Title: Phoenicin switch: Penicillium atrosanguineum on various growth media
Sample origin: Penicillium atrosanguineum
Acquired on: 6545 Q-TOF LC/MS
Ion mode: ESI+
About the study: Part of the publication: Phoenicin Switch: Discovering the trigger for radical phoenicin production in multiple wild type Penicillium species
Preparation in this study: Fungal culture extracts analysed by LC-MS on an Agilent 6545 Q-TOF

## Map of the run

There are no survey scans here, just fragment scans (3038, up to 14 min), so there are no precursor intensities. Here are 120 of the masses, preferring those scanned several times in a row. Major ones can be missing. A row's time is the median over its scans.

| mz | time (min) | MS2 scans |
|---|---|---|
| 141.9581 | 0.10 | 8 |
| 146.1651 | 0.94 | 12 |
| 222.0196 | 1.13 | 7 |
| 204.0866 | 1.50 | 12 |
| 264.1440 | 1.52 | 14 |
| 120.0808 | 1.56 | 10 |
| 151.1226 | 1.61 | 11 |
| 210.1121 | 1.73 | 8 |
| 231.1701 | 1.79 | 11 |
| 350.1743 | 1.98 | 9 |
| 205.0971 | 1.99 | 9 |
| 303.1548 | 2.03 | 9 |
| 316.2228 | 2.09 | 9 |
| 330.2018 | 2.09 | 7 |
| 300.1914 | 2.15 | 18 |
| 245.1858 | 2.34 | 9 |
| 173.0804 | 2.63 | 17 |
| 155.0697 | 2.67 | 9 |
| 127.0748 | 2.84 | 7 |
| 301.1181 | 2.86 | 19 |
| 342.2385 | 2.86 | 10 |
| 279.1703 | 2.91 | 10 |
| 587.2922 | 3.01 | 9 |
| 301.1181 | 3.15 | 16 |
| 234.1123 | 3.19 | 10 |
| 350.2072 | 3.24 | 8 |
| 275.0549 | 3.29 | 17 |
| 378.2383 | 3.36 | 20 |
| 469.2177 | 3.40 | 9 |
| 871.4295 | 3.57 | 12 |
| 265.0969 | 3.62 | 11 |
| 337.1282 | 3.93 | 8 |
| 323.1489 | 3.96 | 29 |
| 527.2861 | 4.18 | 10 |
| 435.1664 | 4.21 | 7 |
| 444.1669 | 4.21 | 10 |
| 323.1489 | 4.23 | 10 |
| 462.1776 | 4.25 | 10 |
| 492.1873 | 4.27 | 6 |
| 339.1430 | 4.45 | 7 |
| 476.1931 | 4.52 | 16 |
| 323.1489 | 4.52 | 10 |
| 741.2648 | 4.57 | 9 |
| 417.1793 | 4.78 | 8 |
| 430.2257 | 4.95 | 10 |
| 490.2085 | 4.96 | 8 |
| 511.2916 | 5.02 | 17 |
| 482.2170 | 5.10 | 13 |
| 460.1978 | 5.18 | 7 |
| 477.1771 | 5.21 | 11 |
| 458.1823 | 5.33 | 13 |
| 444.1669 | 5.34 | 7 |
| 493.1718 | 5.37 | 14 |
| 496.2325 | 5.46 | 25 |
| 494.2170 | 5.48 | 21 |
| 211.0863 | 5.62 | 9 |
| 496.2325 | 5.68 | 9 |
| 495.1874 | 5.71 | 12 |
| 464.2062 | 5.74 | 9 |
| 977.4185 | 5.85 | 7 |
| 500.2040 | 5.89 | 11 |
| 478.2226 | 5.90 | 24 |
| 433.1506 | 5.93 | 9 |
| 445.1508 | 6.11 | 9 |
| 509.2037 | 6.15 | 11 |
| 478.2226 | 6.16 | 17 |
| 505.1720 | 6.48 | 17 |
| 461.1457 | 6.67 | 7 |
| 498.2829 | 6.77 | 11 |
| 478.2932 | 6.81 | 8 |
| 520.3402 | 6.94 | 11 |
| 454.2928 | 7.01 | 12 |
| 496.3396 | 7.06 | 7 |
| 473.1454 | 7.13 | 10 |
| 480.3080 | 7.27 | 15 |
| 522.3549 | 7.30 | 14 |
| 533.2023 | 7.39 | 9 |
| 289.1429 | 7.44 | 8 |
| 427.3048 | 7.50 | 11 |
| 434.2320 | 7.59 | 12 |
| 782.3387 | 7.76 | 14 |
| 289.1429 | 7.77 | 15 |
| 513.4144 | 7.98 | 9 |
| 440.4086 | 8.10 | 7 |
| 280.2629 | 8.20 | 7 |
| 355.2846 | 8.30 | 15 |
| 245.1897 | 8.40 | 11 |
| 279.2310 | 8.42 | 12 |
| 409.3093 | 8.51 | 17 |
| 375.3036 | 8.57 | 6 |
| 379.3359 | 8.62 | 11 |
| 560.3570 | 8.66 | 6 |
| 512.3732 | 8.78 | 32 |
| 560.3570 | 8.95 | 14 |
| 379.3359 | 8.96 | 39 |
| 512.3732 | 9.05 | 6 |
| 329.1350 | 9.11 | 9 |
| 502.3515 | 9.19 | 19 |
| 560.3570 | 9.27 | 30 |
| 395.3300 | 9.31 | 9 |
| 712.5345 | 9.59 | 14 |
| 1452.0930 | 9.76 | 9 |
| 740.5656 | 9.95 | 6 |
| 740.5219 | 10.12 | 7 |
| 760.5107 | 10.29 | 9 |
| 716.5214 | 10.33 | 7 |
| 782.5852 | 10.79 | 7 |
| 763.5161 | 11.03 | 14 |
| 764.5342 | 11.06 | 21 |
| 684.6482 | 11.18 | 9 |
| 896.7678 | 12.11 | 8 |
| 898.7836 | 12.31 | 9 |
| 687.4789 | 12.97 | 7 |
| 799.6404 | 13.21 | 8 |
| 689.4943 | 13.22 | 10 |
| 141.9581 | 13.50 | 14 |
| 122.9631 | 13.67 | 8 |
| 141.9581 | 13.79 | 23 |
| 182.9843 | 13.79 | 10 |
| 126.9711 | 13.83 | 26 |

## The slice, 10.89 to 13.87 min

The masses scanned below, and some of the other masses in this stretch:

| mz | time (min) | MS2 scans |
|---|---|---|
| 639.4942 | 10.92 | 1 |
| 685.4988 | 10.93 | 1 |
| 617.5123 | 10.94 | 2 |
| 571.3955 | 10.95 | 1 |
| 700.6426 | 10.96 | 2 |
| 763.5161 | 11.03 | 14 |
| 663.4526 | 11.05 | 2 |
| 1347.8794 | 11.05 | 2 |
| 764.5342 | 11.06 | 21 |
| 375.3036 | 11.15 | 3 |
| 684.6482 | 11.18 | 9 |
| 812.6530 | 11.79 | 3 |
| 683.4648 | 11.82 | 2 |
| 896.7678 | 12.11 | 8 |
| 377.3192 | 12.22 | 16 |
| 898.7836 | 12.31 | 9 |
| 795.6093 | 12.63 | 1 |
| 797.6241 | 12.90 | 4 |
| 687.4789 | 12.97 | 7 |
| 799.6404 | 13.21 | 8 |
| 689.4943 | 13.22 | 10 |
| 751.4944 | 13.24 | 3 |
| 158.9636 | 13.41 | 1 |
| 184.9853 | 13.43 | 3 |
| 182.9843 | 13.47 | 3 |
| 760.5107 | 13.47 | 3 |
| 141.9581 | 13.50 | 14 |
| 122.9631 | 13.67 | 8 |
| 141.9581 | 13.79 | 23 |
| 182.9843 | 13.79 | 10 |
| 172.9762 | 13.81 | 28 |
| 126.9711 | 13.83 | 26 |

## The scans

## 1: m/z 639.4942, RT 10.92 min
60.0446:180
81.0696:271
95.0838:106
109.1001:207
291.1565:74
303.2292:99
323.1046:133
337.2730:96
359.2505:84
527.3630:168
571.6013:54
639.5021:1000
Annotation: By mass alone: 81.0696 C6H9+, 60.0446 C2H6NO+. No formula scored well. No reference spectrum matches.

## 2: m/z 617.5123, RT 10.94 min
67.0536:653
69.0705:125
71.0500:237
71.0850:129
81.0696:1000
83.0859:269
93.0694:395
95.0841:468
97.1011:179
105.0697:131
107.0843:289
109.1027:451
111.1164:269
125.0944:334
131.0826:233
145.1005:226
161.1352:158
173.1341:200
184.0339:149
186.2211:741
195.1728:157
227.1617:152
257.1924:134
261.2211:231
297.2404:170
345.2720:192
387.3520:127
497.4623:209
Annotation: Best ion formula, uncertain: C39H69O5+.

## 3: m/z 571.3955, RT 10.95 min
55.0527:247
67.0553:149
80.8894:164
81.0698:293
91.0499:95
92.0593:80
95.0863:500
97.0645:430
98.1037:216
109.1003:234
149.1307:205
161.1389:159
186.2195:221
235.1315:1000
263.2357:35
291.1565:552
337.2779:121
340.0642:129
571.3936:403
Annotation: Composition C33H56NaO6+; not identified further. This scan alone may not settle the call.

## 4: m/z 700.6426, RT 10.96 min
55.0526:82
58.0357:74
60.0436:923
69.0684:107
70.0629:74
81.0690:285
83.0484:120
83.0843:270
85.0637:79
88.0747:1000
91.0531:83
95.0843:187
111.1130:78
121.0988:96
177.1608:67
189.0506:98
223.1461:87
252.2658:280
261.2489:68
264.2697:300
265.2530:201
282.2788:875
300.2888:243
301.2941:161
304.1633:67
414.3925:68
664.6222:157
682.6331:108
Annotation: A weak lead: Cer 42:0;O5, C42H85NO6, [M+H]+. Estimated probability 0.75.
Fragment ions: m/z 682.6331 C42H84NO5+ (loss of H2O) | m/z 664.6222 C42H82NO4+ (loss of 2 H2O) | m/z 300.2888 C18H38NO2+ | m/z 282.2788 C18H36NO+ | m/z 265.2530 C18H33O+ | m/z 88.0747 C4H10NO+ | m/z 83.0484 C5H7O+ | m/z 81.0690 C6H9+ | m/z 60.0436 C2H6NO+

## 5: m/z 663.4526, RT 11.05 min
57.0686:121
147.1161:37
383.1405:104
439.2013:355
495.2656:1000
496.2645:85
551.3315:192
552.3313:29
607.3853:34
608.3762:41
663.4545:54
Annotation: Likely Tris(2,4-di-tert-butylphenyl)phosphate, CC(C)(C)c1ccc(OP(=O)(Oc2ccc(C(C)(C)C)cc2C(C)(C)C)Oc2ccc(C(C)(C)C)cc2C(C)(C)C)c(C(C)(C)C)c1 (C42H63O4P, [M+H]+). Estimated probability 0.81. Likely class: Organic phosphoric acids and derivatives.
Structure candidates for C42H63O4P [M+H]+, most likely first: Tris(2,4-di-tert-butylphenyl)phosphate, CC(C)(C)c1ccc(OP(=O)(Oc2ccc(C(C)(C)C)cc2C(C)(C)C)Oc2ccc(C(C)(C)C)cc2C(C)(C)C)c(C(C)(C)C)c1 0.81 | other 0.19
Fragment ions: m/z 663.4545 C42H64O4P+ (precursor) | m/z 495.2656 C30H40O4P+ | m/z 383.1405 C22H24O4P+

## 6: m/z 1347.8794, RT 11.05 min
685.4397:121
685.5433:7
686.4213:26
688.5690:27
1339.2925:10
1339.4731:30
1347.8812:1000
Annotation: Comes out with scan 5, and together they fit one molecule, C42H63O4P, as [M+H]+ there and [2M+Na]+ here. The ion is then C84H126NaO8P2+.

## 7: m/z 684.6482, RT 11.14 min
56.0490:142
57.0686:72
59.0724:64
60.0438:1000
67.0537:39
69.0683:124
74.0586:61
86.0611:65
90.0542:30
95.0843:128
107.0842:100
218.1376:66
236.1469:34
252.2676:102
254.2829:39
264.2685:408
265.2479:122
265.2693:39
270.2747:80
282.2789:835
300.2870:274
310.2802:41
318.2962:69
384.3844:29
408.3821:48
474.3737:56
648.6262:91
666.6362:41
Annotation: C42H86NO5+; most likely C42H85NO5 as [M+H]+. No structure assigned. Estimated probability 0.95.
Fragment ions: m/z 282.2789 C18H36NO+ | m/z 264.2685 C18H34N+ | m/z 252.2676 C17H34N+ | m/z 218.1376 C10H20NO4+ | m/z 60.0438 C2H6NO+ | m/z 56.0490 C3H6N+

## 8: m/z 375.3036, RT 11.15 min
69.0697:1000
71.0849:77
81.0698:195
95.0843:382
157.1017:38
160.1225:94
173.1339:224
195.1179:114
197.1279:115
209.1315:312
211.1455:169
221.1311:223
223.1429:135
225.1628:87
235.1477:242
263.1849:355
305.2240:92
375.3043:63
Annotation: By mass alone: 81.0698 C6H9+, 69.0697 C5H9+. No formula scored well. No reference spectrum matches.

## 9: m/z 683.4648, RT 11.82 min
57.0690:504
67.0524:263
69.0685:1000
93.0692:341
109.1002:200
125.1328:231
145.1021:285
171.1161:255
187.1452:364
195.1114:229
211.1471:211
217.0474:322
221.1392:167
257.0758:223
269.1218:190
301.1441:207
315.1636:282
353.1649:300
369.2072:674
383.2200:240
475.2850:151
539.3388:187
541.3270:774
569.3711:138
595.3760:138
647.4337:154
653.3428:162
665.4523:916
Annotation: Best ion formula, uncertain: C38H68O8P+.

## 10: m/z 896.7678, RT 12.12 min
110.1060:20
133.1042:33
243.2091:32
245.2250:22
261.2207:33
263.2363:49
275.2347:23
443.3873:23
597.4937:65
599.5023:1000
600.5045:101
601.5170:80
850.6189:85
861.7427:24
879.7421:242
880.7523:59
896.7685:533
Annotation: triacylglycerol; TG 54:6; C57H98O6; [M+NH4]+.
Fragment ions: m/z 896.7685 C57H102NO6+ (precursor) | m/z 879.7421 C57H99O6+ (loss of NH3) | m/z 601.5170 C39H69O4+ | m/z 599.5023 C39H67O4+ | m/z 263.2363 C18H31O+

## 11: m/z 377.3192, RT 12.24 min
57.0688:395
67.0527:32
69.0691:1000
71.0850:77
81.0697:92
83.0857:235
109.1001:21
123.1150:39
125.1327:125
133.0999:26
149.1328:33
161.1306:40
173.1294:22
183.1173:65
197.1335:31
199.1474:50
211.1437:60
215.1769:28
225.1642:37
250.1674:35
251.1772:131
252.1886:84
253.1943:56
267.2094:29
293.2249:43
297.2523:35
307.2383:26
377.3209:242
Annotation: C28H41+; most likely C28H44O2 as [M+H-2H2O]+. No structure assigned. Estimated probability 0.81. Likely class: Steroids and steroid derivatives.
Structure candidates for C28H44O2 [M+H-2H2O]+, most likely first: 5,6-Epoxyergosterol, CC(C)C(C)C=CC(C)C1CCC2C3=CC4OC45CC(O)CCC5(C)C3CCC21C 0.10 | CC(C)C(C)C=CC(C)C1CCC2C3=CCC4(O)CC(O)CCC4(C)C3=CCC21C (in silico) 0.04 | CC(C)C(C)C=CC(C)C1CCC2C3=CC(O)C4=CC(O)CCC4(C)C3CCC21C (in silico) 0.04 | other 0.82
Fragment ions: m/z 377.3209 C28H41+ (precursor) | m/z 253.1943 C19H25+ | m/z 199.1474 C15H19+ | m/z 183.1173 C14H15+ | m/z 125.1327 C9H17+ | m/z 83.0857 C6H11+ | m/z 81.0697 C6H9+ | m/z 71.0850 C5H11+ | m/z 69.0691 C5H9+

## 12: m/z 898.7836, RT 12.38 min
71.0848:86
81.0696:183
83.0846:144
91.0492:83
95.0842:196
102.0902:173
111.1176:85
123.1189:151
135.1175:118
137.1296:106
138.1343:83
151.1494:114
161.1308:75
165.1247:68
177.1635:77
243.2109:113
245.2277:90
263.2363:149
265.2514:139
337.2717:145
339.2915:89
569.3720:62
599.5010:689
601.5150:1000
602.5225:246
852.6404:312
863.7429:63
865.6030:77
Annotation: Best ion formula, uncertain: C57H104NO6+.

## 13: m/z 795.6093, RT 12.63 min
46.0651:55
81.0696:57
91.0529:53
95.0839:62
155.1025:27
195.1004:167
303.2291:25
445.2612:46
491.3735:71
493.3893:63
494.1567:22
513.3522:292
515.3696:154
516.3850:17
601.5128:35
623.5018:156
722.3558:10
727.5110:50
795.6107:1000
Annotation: By mass alone: 81.0696 C6H9+, 46.0651 C2H8N+. No formula scored well. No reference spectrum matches.

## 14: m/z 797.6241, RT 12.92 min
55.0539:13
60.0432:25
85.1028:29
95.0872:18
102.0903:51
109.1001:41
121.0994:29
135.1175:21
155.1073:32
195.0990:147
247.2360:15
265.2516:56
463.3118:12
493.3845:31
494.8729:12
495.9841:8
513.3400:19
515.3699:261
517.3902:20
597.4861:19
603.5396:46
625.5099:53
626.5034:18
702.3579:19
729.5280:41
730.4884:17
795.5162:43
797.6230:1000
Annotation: C48H86NaO7+; most likely C48H86O7 as [M+Na]+. No structure assigned. Estimated probability 0.85.
Fragment ions: m/z 797.6230 C48H86NaO7+ (precursor) | m/z 515.3699 C30H52NaO5+ | m/z 493.3845 C28H54NaO5+ | m/z 265.2516 C18H33O+ | m/z 195.0990 C9H16NaO3+ | m/z 155.1073 C9H15O2+ | m/z 135.1175 C10H15+ | m/z 109.1001 C8H13+ | m/z 55.0539 C4H7+

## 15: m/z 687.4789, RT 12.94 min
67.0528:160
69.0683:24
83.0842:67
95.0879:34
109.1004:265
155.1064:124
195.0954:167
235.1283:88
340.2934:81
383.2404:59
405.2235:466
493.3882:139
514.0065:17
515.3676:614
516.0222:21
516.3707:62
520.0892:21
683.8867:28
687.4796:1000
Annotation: Best ion formula, uncertain: C39H68NaO8+. This scan alone may not settle the call.

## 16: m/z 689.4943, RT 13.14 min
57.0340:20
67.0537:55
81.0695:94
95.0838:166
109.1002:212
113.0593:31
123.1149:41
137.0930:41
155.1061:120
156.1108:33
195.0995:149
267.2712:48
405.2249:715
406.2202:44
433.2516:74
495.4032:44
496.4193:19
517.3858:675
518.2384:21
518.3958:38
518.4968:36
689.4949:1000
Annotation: Best ion formula, uncertain: C39H70NaO8+.
Fragment ions: m/z 689.4949 C39H70NaO8+ (precursor) | m/z 517.3858 C30H54NaO5+ | m/z 405.2249 C21H34NaO6+ | m/z 195.0995 C9H16NaO3+ | m/z 155.1061 C9H15O2+ | m/z 137.0930 C7H14NaO+ | m/z 113.0593 C6H9O2+ | m/z 109.1002 C8H13+ | m/z 81.0695 C6H9+ | m/z 67.0537 C5H7+

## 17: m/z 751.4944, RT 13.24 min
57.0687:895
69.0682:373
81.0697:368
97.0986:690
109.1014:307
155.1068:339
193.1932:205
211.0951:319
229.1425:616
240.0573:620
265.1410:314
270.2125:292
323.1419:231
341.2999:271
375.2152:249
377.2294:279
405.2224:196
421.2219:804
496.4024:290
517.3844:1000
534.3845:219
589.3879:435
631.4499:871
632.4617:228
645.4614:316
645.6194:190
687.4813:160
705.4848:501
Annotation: By mass alone: 155.1068 C9H15O2+, 109.1014 C8H13+, 81.0697 C6H9+. No formula scored well. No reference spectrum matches.

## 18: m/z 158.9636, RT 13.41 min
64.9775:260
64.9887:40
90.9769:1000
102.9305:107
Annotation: Likely salt cluster ion. Estimated probability 0.65.

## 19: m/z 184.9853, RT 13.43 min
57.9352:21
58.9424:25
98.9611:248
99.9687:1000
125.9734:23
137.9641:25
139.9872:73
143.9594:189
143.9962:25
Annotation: Likely inorganic or metal-containing ion. Estimated probability 0.80.

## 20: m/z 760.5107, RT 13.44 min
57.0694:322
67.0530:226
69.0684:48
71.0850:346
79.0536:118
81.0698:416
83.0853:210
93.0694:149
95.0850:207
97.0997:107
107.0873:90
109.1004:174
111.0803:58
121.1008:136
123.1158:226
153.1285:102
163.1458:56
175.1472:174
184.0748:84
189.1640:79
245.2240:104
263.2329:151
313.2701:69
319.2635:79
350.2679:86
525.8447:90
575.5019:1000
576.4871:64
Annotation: Fragments are those of a phosphatidylserine. Mass fits PS 34:2, C40H74NO10P, as [M+H]+.
Fragment ions: m/z 575.5019 C37H67O4+ | m/z 350.2679 C21H36NO3+ | m/z 319.2635 C21H35O2+ | m/z 189.1640 C14H21+ | m/z 175.1472 C13H19+ | m/z 123.1158 C9H15+ | m/z 121.1008 C9H13+ | m/z 111.0803 C7H11O+ | m/z 109.1004 C8H13+ | m/z 95.0850 C7H11+ | m/z 93.0694 C7H9+ | m/z 83.0853 C6H11+ | m/z 81.0698 C6H9+ | m/z 79.0536 C6H7+ | m/z 71.0850 C5H11+ | m/z 57.0694 C4H9+

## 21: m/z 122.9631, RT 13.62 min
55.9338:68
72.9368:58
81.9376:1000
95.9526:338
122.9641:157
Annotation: Likely inorganic or metal-containing ion. Estimated probability 0.80.

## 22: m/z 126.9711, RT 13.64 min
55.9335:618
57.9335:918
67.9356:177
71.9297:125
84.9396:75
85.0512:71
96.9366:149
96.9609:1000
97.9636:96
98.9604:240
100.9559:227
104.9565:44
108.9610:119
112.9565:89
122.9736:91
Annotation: Likely inorganic or metal-containing ion. Estimated probability 0.80.

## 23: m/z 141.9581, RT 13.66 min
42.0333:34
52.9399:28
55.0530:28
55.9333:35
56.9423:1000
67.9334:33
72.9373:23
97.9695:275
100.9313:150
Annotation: Likely inorganic or metal-containing ion. Estimated probability 0.80.

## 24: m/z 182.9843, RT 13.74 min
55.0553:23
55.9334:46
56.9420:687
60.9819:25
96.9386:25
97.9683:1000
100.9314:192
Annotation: Reads as iron adduct ion (FeC5H7N2O2+). Estimated probability 0.81.

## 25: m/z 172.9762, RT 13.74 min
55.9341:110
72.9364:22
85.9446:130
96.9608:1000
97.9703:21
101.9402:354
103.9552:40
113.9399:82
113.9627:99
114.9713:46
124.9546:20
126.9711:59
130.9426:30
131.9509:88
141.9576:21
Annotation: Likely inorganic or metal-containing ion. Estimated probability 0.80.

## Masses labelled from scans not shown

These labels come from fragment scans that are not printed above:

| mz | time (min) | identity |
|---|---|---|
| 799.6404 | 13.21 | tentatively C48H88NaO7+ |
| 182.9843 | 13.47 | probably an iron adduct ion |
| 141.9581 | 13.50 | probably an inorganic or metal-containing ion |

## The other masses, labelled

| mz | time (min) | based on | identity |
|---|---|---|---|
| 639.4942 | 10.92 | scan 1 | unlabelled |
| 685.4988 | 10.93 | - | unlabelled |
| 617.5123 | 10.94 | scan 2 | tentatively C39H69O5+ |
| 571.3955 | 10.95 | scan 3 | probably C33H56NaO6+ |
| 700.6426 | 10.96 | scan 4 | tentatively Cer 42:0;O5, C42H85NO6 [M+H]+ |
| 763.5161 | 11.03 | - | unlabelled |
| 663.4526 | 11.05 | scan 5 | likely Tris(2,4-di-tert-butylphenyl)phosphate, C42H63O4P [M+H]+, usually a lab contaminant |
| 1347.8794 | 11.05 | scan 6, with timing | probably [2M+Na]+ of the molecule that gives 663.4526 (likely Tris(2,4-di-tert-butylphenyl)phosphate), usually a lab contaminant |
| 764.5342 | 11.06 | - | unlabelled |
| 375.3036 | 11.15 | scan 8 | unlabelled |
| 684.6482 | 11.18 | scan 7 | probably C42H85NO5 [M+H]+ |
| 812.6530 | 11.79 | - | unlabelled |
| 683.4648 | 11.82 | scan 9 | tentatively C38H68O8P+ |
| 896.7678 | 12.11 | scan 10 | TG 54:6, C57H98O6 [M+NH4]+ |
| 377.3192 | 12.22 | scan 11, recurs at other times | probably C28H44O2 [M+H-2H2O]+ (perhaps background, or a peak's tail) |
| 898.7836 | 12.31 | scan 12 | tentatively C57H104NO6+ |
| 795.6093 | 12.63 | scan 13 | unlabelled |
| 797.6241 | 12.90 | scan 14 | probably C48H86O7 [M+Na]+ |
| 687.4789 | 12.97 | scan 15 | tentatively C39H68NaO8+ |
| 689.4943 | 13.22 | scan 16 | tentatively C39H70NaO8+ |
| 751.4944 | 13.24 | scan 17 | unlabelled |
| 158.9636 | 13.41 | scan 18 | probably a salt cluster ion |
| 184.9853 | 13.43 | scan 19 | probably an inorganic or metal-containing ion |
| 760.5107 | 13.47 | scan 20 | PS 34:2, C40H74NO10P [M+H]+ |
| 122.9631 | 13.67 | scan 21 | probably an inorganic or metal-containing ion |
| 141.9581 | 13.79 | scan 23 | probably an inorganic or metal-containing ion |
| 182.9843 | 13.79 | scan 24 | probably an iron adduct ion |
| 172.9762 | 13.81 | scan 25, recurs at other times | probably an inorganic or metal-containing ion (perhaps background, or a peak's tail) |
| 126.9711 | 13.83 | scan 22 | probably an inorganic or metal-containing ion |

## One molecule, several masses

- At 11.05 min, 2 masses probably come from one molecule, likely Tris(2,4-di-tert-butylphenyl)phosphate (C42H63O4P), usually a lab contaminant: 663.4526 [M+H]+ and 1347.8794 [2M+Na]+.